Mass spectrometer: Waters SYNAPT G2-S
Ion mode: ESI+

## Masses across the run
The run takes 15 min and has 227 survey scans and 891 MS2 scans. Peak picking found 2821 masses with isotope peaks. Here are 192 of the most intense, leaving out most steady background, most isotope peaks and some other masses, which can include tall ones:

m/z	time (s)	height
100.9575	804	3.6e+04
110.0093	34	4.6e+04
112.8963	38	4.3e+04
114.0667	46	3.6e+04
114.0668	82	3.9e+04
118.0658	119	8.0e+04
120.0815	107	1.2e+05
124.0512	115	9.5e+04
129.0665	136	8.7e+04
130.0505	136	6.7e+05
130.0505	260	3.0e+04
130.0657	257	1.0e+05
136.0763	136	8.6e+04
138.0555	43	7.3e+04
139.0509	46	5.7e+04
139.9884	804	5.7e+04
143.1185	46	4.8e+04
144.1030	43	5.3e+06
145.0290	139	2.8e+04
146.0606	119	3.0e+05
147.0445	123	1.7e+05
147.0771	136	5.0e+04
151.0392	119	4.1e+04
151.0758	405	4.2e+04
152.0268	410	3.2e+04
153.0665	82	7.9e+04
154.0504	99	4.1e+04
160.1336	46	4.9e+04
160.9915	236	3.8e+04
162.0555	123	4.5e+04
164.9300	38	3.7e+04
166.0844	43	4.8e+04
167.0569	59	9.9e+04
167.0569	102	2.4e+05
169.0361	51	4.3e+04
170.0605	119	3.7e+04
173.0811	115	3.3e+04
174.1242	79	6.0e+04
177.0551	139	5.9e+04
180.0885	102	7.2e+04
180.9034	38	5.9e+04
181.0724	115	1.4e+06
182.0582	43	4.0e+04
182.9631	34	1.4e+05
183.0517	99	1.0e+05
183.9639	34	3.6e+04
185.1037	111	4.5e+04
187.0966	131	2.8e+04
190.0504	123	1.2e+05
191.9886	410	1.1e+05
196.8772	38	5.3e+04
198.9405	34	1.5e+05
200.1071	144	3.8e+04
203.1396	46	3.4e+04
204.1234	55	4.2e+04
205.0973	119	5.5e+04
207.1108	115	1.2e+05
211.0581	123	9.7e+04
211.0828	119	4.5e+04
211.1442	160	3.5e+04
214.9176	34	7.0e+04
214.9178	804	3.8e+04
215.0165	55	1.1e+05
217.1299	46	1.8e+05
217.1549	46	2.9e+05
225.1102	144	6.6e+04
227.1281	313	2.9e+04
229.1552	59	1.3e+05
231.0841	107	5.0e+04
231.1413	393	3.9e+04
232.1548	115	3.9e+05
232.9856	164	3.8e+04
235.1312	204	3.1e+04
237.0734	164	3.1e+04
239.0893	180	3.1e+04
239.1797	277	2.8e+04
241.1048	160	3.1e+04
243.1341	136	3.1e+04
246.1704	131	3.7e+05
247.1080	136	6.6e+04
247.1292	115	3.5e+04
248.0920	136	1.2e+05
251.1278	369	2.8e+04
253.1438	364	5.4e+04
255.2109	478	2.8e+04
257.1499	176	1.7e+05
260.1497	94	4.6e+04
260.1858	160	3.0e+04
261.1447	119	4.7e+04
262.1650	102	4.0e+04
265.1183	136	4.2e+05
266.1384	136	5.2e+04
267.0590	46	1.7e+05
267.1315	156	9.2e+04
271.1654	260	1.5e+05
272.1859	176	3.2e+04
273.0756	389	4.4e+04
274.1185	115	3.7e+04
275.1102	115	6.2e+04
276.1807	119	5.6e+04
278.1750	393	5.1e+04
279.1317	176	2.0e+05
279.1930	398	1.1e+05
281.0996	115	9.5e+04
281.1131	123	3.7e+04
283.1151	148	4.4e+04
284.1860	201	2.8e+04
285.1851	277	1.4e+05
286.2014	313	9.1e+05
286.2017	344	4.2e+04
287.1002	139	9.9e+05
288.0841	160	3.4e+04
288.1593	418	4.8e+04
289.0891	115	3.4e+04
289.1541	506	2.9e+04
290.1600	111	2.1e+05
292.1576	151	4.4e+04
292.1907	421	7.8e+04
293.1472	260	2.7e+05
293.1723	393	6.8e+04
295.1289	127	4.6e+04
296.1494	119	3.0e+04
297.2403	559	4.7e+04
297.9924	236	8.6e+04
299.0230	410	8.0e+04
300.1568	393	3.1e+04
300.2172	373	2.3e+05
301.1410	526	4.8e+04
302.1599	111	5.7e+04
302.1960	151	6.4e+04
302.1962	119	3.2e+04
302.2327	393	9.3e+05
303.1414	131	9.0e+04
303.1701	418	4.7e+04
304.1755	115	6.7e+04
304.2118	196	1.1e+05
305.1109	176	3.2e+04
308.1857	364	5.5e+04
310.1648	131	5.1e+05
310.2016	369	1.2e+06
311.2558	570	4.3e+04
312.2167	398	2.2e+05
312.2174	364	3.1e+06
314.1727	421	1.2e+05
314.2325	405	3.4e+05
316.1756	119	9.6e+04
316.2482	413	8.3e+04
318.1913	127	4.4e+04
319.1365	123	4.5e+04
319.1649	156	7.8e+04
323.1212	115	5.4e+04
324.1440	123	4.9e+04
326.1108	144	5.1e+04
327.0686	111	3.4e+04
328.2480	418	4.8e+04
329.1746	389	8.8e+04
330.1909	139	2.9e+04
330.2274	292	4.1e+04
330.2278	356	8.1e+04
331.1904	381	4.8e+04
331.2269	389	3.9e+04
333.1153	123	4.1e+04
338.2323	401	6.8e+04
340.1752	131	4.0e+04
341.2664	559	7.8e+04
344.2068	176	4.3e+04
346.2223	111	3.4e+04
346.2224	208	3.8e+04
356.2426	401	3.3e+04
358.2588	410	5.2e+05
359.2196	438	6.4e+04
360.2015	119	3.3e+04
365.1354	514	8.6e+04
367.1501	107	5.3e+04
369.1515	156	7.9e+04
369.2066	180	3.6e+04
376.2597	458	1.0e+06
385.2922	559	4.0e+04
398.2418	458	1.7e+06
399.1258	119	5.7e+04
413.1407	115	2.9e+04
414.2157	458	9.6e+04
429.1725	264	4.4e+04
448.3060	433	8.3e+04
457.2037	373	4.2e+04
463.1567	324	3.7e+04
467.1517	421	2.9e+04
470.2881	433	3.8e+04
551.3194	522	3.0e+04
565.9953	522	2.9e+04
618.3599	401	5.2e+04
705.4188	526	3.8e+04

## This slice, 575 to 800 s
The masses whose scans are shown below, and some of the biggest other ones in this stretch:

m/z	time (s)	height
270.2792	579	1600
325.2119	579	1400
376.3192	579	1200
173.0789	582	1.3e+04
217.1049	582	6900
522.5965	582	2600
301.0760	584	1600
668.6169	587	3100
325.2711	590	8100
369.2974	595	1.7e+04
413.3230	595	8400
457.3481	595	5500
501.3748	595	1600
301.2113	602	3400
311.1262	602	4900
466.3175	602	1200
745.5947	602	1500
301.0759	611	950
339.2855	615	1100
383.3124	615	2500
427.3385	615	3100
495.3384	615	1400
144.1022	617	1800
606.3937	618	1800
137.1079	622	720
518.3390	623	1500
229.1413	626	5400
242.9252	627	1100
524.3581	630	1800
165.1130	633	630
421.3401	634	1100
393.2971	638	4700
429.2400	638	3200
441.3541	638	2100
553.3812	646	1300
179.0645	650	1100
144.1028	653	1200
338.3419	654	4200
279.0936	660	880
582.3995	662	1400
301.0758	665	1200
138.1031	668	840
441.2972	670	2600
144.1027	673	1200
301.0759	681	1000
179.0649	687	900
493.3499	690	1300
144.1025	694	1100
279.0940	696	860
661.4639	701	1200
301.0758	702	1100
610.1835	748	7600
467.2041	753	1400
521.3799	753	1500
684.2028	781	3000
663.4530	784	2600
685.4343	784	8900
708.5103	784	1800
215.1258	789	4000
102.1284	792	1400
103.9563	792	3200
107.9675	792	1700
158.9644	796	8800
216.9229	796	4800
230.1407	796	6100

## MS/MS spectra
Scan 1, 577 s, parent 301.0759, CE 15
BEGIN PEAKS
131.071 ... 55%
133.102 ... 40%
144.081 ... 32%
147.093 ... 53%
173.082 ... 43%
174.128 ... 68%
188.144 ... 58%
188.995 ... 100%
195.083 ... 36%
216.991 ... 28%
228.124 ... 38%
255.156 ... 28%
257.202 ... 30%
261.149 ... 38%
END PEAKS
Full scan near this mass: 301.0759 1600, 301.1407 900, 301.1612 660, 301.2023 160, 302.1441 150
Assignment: Ion formula probably C18H15NaOP+. This ion alone may not settle the call. Some main peaks are unassigned, so the spectrum may be mixed. The spectrum may be mixed.

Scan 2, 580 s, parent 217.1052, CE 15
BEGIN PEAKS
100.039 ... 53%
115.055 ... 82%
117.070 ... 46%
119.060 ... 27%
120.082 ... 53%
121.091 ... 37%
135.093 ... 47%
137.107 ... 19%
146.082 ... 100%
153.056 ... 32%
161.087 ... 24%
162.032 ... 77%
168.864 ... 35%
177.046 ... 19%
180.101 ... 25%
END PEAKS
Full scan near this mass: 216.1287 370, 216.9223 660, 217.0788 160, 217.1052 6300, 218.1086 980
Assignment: Low-mass fragments fit 117.070 C9H9+, 115.055 C9H7+. Formula: undetermined. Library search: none.

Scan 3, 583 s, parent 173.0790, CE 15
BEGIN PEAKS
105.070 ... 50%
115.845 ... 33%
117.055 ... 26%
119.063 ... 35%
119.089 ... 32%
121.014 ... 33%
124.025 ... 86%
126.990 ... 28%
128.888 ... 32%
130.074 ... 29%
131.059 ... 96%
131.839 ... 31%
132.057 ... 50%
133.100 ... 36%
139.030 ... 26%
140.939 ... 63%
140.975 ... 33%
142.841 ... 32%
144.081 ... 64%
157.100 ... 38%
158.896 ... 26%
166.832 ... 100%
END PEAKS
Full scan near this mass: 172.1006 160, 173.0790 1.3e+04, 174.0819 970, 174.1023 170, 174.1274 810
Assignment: Losses from the precursor: HNCO to 130.074. Low-mass fragments fit 117.055 C5H9O3+. Formula: undetermined. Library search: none.

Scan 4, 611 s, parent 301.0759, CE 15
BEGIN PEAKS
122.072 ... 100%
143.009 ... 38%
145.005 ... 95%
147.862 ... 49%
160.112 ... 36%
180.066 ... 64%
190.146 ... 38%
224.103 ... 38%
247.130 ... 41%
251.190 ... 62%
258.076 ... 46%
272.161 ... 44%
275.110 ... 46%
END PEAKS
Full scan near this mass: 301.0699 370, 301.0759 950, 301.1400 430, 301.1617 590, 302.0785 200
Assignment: Ion formula probably C18H15NaOP+. This ion alone may not settle the call. Some main peaks are unassigned, so the spectrum may be mixed. The spectrum may be mixed.

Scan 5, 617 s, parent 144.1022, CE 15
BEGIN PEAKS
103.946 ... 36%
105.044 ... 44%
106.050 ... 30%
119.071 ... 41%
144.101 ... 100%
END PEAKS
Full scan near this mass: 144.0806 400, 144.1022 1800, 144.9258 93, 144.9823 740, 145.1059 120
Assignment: Ion formula probably C7H14NO2+. Some main peaks are unassigned, so the spectrum may be mixed.

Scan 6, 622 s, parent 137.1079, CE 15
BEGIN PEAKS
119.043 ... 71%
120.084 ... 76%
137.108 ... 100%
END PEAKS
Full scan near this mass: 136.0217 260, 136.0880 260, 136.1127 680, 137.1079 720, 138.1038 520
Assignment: The ion is C8H13N2+. A better scan would help confirm this. The spectrum may be mixed.

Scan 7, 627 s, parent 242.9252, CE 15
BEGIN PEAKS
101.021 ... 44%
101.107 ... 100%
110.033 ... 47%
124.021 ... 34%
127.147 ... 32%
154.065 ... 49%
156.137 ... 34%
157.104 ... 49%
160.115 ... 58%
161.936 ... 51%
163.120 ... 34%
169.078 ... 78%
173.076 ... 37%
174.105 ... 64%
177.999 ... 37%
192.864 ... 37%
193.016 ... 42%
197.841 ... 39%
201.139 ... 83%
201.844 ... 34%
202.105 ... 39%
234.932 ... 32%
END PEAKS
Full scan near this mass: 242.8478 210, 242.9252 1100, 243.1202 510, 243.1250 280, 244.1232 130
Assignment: Formula: undetermined. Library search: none. The spectrum may be mixed.

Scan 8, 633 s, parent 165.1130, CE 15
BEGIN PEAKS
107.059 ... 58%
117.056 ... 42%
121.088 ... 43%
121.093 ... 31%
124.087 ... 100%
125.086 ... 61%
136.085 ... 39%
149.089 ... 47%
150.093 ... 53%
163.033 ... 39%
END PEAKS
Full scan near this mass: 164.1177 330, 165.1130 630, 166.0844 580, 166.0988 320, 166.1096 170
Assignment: Ion formula probably C8H13N4+. A better scan would help confirm this. Some main peaks are unassigned, so the spectrum may be mixed. The spectrum may be mixed.

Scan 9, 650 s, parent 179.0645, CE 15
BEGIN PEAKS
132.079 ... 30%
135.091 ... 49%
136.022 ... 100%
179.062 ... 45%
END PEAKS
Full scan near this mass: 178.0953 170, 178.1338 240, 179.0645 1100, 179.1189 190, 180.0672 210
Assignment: Ion formula probably C9H11N2S+.
Peaks: 135.091 C8H11N2+; 136.022 C7H6NS+

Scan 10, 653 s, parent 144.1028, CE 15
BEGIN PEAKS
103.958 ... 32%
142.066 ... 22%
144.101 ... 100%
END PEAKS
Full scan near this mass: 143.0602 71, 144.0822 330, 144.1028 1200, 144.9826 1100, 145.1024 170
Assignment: Ion formula probably C7H14NO2+. A better scan would help confirm this.

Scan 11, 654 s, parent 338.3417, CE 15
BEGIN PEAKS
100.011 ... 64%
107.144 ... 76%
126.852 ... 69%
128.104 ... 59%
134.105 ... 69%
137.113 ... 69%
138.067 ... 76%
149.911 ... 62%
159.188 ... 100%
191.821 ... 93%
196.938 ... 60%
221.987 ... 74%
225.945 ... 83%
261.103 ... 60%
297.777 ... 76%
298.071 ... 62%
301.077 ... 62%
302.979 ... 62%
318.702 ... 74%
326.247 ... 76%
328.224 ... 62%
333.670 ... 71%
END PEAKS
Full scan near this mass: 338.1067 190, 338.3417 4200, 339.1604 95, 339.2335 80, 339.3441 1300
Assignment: Ion formula probably C22H44NO+. A better scan would help confirm this. Some main peaks are unassigned, so the spectrum may be mixed.

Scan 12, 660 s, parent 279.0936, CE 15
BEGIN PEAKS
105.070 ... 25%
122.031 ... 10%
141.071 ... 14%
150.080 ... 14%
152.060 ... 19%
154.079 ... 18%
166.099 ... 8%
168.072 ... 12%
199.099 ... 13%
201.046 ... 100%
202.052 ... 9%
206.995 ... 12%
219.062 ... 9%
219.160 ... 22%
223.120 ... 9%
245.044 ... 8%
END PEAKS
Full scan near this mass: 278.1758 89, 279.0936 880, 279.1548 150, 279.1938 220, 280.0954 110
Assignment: [M+H]+ of C18H15OP; a weak lead is Triphenylphosphine oxide, O=P(c1ccccc1)(c1ccccc1)c1ccccc1 or something close to it.

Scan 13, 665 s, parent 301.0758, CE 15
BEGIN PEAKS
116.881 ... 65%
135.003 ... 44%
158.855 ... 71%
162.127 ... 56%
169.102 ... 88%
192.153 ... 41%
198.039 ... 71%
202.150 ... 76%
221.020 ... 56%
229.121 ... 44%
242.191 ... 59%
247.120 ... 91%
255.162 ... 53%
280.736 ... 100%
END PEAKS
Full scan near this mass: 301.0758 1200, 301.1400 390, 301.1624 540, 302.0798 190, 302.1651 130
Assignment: Ion formula probably C18H15NaOP+. This ion alone may not settle the call. Some main peaks are unassigned, so the spectrum may be mixed. The spectrum may be mixed.

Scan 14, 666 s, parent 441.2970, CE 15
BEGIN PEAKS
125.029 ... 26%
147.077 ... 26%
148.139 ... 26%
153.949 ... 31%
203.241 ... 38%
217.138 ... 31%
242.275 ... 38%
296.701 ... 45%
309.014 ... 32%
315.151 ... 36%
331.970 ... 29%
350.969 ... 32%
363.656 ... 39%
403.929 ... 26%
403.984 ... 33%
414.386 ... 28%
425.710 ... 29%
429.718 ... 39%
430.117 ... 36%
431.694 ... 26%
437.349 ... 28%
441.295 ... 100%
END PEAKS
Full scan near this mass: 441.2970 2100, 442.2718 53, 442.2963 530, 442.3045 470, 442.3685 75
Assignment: The ion is C26H42NaO4+. This ion alone may not settle the call. Some main peaks are unassigned, so the spectrum may be mixed.

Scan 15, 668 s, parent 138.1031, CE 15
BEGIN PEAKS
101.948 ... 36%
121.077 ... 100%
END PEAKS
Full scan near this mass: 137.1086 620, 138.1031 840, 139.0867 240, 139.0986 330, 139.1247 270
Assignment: C7H12N3+; most likely C7H11N3 as [M+H]+. No structure assigned. A better scan would help confirm this. The spectrum may be mixed.
Peaks: 121.077 C7H9N2+
Structure candidates for C7H11N3 [M+H]+, most likely first: 0.25 2,4,6-triaminotoluene, Cc1c(N)cc(N)cc1N; 0.10 6-ethylpyridine-2,5-diamine, CCc1nc(N)ccc1N; 0.06 5-ethylpyridine-3,4-diamine, CCc1cncc(N)c1N; 0.59 something else

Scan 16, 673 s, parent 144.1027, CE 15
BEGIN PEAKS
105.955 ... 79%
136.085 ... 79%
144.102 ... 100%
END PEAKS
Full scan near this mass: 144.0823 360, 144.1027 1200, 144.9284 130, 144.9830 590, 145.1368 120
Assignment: Ion formula probably C7H14NO2+. A better scan would help confirm this.

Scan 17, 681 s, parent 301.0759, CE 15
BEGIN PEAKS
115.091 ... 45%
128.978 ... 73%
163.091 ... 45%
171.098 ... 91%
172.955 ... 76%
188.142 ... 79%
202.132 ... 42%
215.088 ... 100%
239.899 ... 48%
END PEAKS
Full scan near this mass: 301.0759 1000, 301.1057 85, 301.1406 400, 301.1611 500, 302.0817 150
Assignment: The ion is C18H15NaOP+. This ion alone may not settle the call. Some main peaks are unassigned, so the spectrum may be mixed. The spectrum may be mixed.

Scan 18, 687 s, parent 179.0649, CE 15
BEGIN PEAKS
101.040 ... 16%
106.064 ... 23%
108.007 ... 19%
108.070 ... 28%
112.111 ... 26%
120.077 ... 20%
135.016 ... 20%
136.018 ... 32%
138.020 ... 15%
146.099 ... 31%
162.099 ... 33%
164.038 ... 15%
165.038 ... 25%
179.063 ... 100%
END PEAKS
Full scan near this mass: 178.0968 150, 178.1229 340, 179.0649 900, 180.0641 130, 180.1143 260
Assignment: The ion is C9H11N2S+. A better scan would help confirm this. Some main peaks are unassigned, so the spectrum may be mixed.

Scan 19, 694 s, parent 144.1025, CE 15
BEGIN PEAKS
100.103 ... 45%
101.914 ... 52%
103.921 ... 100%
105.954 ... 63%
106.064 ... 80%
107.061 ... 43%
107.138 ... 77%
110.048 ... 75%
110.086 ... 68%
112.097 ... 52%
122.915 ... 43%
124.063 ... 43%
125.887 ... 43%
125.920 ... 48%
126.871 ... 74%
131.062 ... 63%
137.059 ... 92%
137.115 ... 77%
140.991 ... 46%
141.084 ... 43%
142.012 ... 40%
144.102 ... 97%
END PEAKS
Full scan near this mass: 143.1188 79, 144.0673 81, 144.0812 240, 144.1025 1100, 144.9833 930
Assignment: Ion formula probably C7H14NO2+. A better scan would help confirm this. Some main peaks are unassigned, so the spectrum may be mixed.

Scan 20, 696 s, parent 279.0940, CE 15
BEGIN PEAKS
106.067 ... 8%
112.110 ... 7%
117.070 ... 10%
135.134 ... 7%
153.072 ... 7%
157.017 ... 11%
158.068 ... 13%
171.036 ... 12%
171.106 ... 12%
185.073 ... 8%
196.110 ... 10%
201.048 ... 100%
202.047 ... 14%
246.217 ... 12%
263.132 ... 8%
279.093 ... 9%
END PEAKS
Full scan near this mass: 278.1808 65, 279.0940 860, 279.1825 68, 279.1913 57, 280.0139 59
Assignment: [M+H]+ of C18H15OP; best candidate, uncertain: Triphenylphosphine oxide, O=P(c1ccccc1)(c1ccccc1)c1ccccc1. Class: Benzene and substituted derivatives.
Peaks: 201.048 C12H10OP+; 279.093 C18H16OP+ (precursor)
Structure candidates for C18H15OP [M+H]+, most likely first: 0.56 Triphenylphosphine oxide, O=P(c1ccccc1)(c1ccccc1)c1ccccc1; 0.04 5-phenyl-8,9-dihydrobenzo[b]phosphindole 5-oxide, O=P1(c2ccccc2)C2=C(CCC=C2)c2ccccc21; 0.40 something else

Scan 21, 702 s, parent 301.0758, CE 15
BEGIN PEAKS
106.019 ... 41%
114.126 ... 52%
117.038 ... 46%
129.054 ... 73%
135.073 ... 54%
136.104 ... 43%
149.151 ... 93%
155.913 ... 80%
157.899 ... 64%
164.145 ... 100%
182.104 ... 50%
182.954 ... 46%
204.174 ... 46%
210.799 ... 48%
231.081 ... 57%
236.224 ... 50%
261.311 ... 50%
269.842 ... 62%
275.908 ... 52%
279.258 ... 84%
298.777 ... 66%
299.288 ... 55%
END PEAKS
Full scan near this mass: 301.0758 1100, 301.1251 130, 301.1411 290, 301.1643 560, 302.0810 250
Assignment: The ion is C18H15NaOP+. This ion alone may not settle the call. Some main peaks are unassigned, so the spectrum may be mixed. The spectrum may be mixed.

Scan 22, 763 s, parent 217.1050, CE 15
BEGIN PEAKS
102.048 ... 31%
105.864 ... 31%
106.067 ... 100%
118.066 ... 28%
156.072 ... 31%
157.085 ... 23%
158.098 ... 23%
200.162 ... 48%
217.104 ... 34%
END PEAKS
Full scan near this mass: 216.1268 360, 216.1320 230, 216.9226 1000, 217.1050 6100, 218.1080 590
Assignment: Losses from the precursor: C2H4O2 to 157.085. Low-mass fragments fit 118.066 C8H8N+. Formula: undetermined. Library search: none.

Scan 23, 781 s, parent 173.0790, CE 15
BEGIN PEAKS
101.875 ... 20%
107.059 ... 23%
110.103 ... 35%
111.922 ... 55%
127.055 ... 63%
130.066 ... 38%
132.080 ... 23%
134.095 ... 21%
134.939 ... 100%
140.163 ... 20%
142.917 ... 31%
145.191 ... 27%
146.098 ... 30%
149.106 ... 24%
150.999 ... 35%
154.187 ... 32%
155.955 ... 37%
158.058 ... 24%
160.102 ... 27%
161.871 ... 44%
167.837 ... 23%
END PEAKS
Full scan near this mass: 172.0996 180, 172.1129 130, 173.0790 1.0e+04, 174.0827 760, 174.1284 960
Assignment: Formula: undetermined. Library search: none.

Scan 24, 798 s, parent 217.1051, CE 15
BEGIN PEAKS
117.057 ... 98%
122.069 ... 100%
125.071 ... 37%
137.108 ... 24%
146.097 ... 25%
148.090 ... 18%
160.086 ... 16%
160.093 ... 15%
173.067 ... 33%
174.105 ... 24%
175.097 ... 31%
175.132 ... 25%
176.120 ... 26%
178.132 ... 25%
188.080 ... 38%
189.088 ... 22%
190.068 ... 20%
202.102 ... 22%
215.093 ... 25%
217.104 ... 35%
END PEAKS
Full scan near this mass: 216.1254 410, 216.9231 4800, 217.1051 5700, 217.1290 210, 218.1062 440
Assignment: Low-mass fragments fit 137.108 C8H13N2+. Formula: undetermined. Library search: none. The spectrum may be mixed.

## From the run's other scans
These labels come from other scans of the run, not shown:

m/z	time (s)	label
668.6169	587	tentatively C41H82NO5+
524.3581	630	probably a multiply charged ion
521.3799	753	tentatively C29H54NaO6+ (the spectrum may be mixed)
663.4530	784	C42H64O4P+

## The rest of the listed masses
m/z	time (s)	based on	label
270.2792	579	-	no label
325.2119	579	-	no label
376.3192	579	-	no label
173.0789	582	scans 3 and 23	no label
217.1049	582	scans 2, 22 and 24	no label
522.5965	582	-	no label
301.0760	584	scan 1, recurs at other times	tentatively C18H15NaOP+ (the spectrum may be mixed) (perhaps background, or a peak's tail)
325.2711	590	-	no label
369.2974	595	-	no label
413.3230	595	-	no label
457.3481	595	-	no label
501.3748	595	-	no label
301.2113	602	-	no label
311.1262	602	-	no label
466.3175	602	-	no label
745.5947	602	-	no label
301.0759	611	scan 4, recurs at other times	tentatively C18H15NaOP+ (the spectrum may be mixed) (perhaps background, or a peak's tail)
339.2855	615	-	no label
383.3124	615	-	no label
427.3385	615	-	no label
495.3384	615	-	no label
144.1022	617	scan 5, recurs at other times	tentatively C7H14NO2+ (the spectrum may be mixed) (perhaps background, or a peak's tail)
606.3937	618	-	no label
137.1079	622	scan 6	probably C8H13N2+ (the spectrum may be mixed)
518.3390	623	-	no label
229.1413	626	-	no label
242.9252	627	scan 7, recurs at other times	no label (perhaps background, or a peak's tail)
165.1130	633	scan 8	tentatively C8H13N4+ (the spectrum may be mixed)
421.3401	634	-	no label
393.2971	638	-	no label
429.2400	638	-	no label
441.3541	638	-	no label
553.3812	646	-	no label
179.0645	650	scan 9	tentatively C9H11N2S+
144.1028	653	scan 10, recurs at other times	tentatively C7H14NO2+ (perhaps background, or a peak's tail)
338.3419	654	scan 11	tentatively C22H44NO+ (the spectrum may be mixed)
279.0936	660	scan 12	tentatively Triphenylphosphine oxide or an isomer, C18H15OP [M+H]+, usually a lab contaminant
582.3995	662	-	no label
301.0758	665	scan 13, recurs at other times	tentatively C18H15NaOP+ (the spectrum may be mixed) (perhaps background, or a peak's tail)
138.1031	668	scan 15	probably C7H11N3 [M+H]+ (the spectrum may be mixed)
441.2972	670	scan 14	probably C26H42NaO4+ (the spectrum may be mixed)
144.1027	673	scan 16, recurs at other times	tentatively C7H14NO2+ (perhaps background, or a peak's tail)
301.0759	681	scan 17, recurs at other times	probably C18H15NaOP+ (the spectrum may be mixed) (perhaps background, or a peak's tail)
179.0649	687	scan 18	probably C9H11N2S+ (the spectrum may be mixed)
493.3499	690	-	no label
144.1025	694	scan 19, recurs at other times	tentatively C7H14NO2+ (the spectrum may be mixed) (perhaps background, or a peak's tail)
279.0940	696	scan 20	tentatively Triphenylphosphine oxide, C18H15OP [M+H]+, usually a lab contaminant
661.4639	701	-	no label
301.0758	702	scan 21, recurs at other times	probably C18H15NaOP+ (the spectrum may be mixed) (perhaps background, or a peak's tail)
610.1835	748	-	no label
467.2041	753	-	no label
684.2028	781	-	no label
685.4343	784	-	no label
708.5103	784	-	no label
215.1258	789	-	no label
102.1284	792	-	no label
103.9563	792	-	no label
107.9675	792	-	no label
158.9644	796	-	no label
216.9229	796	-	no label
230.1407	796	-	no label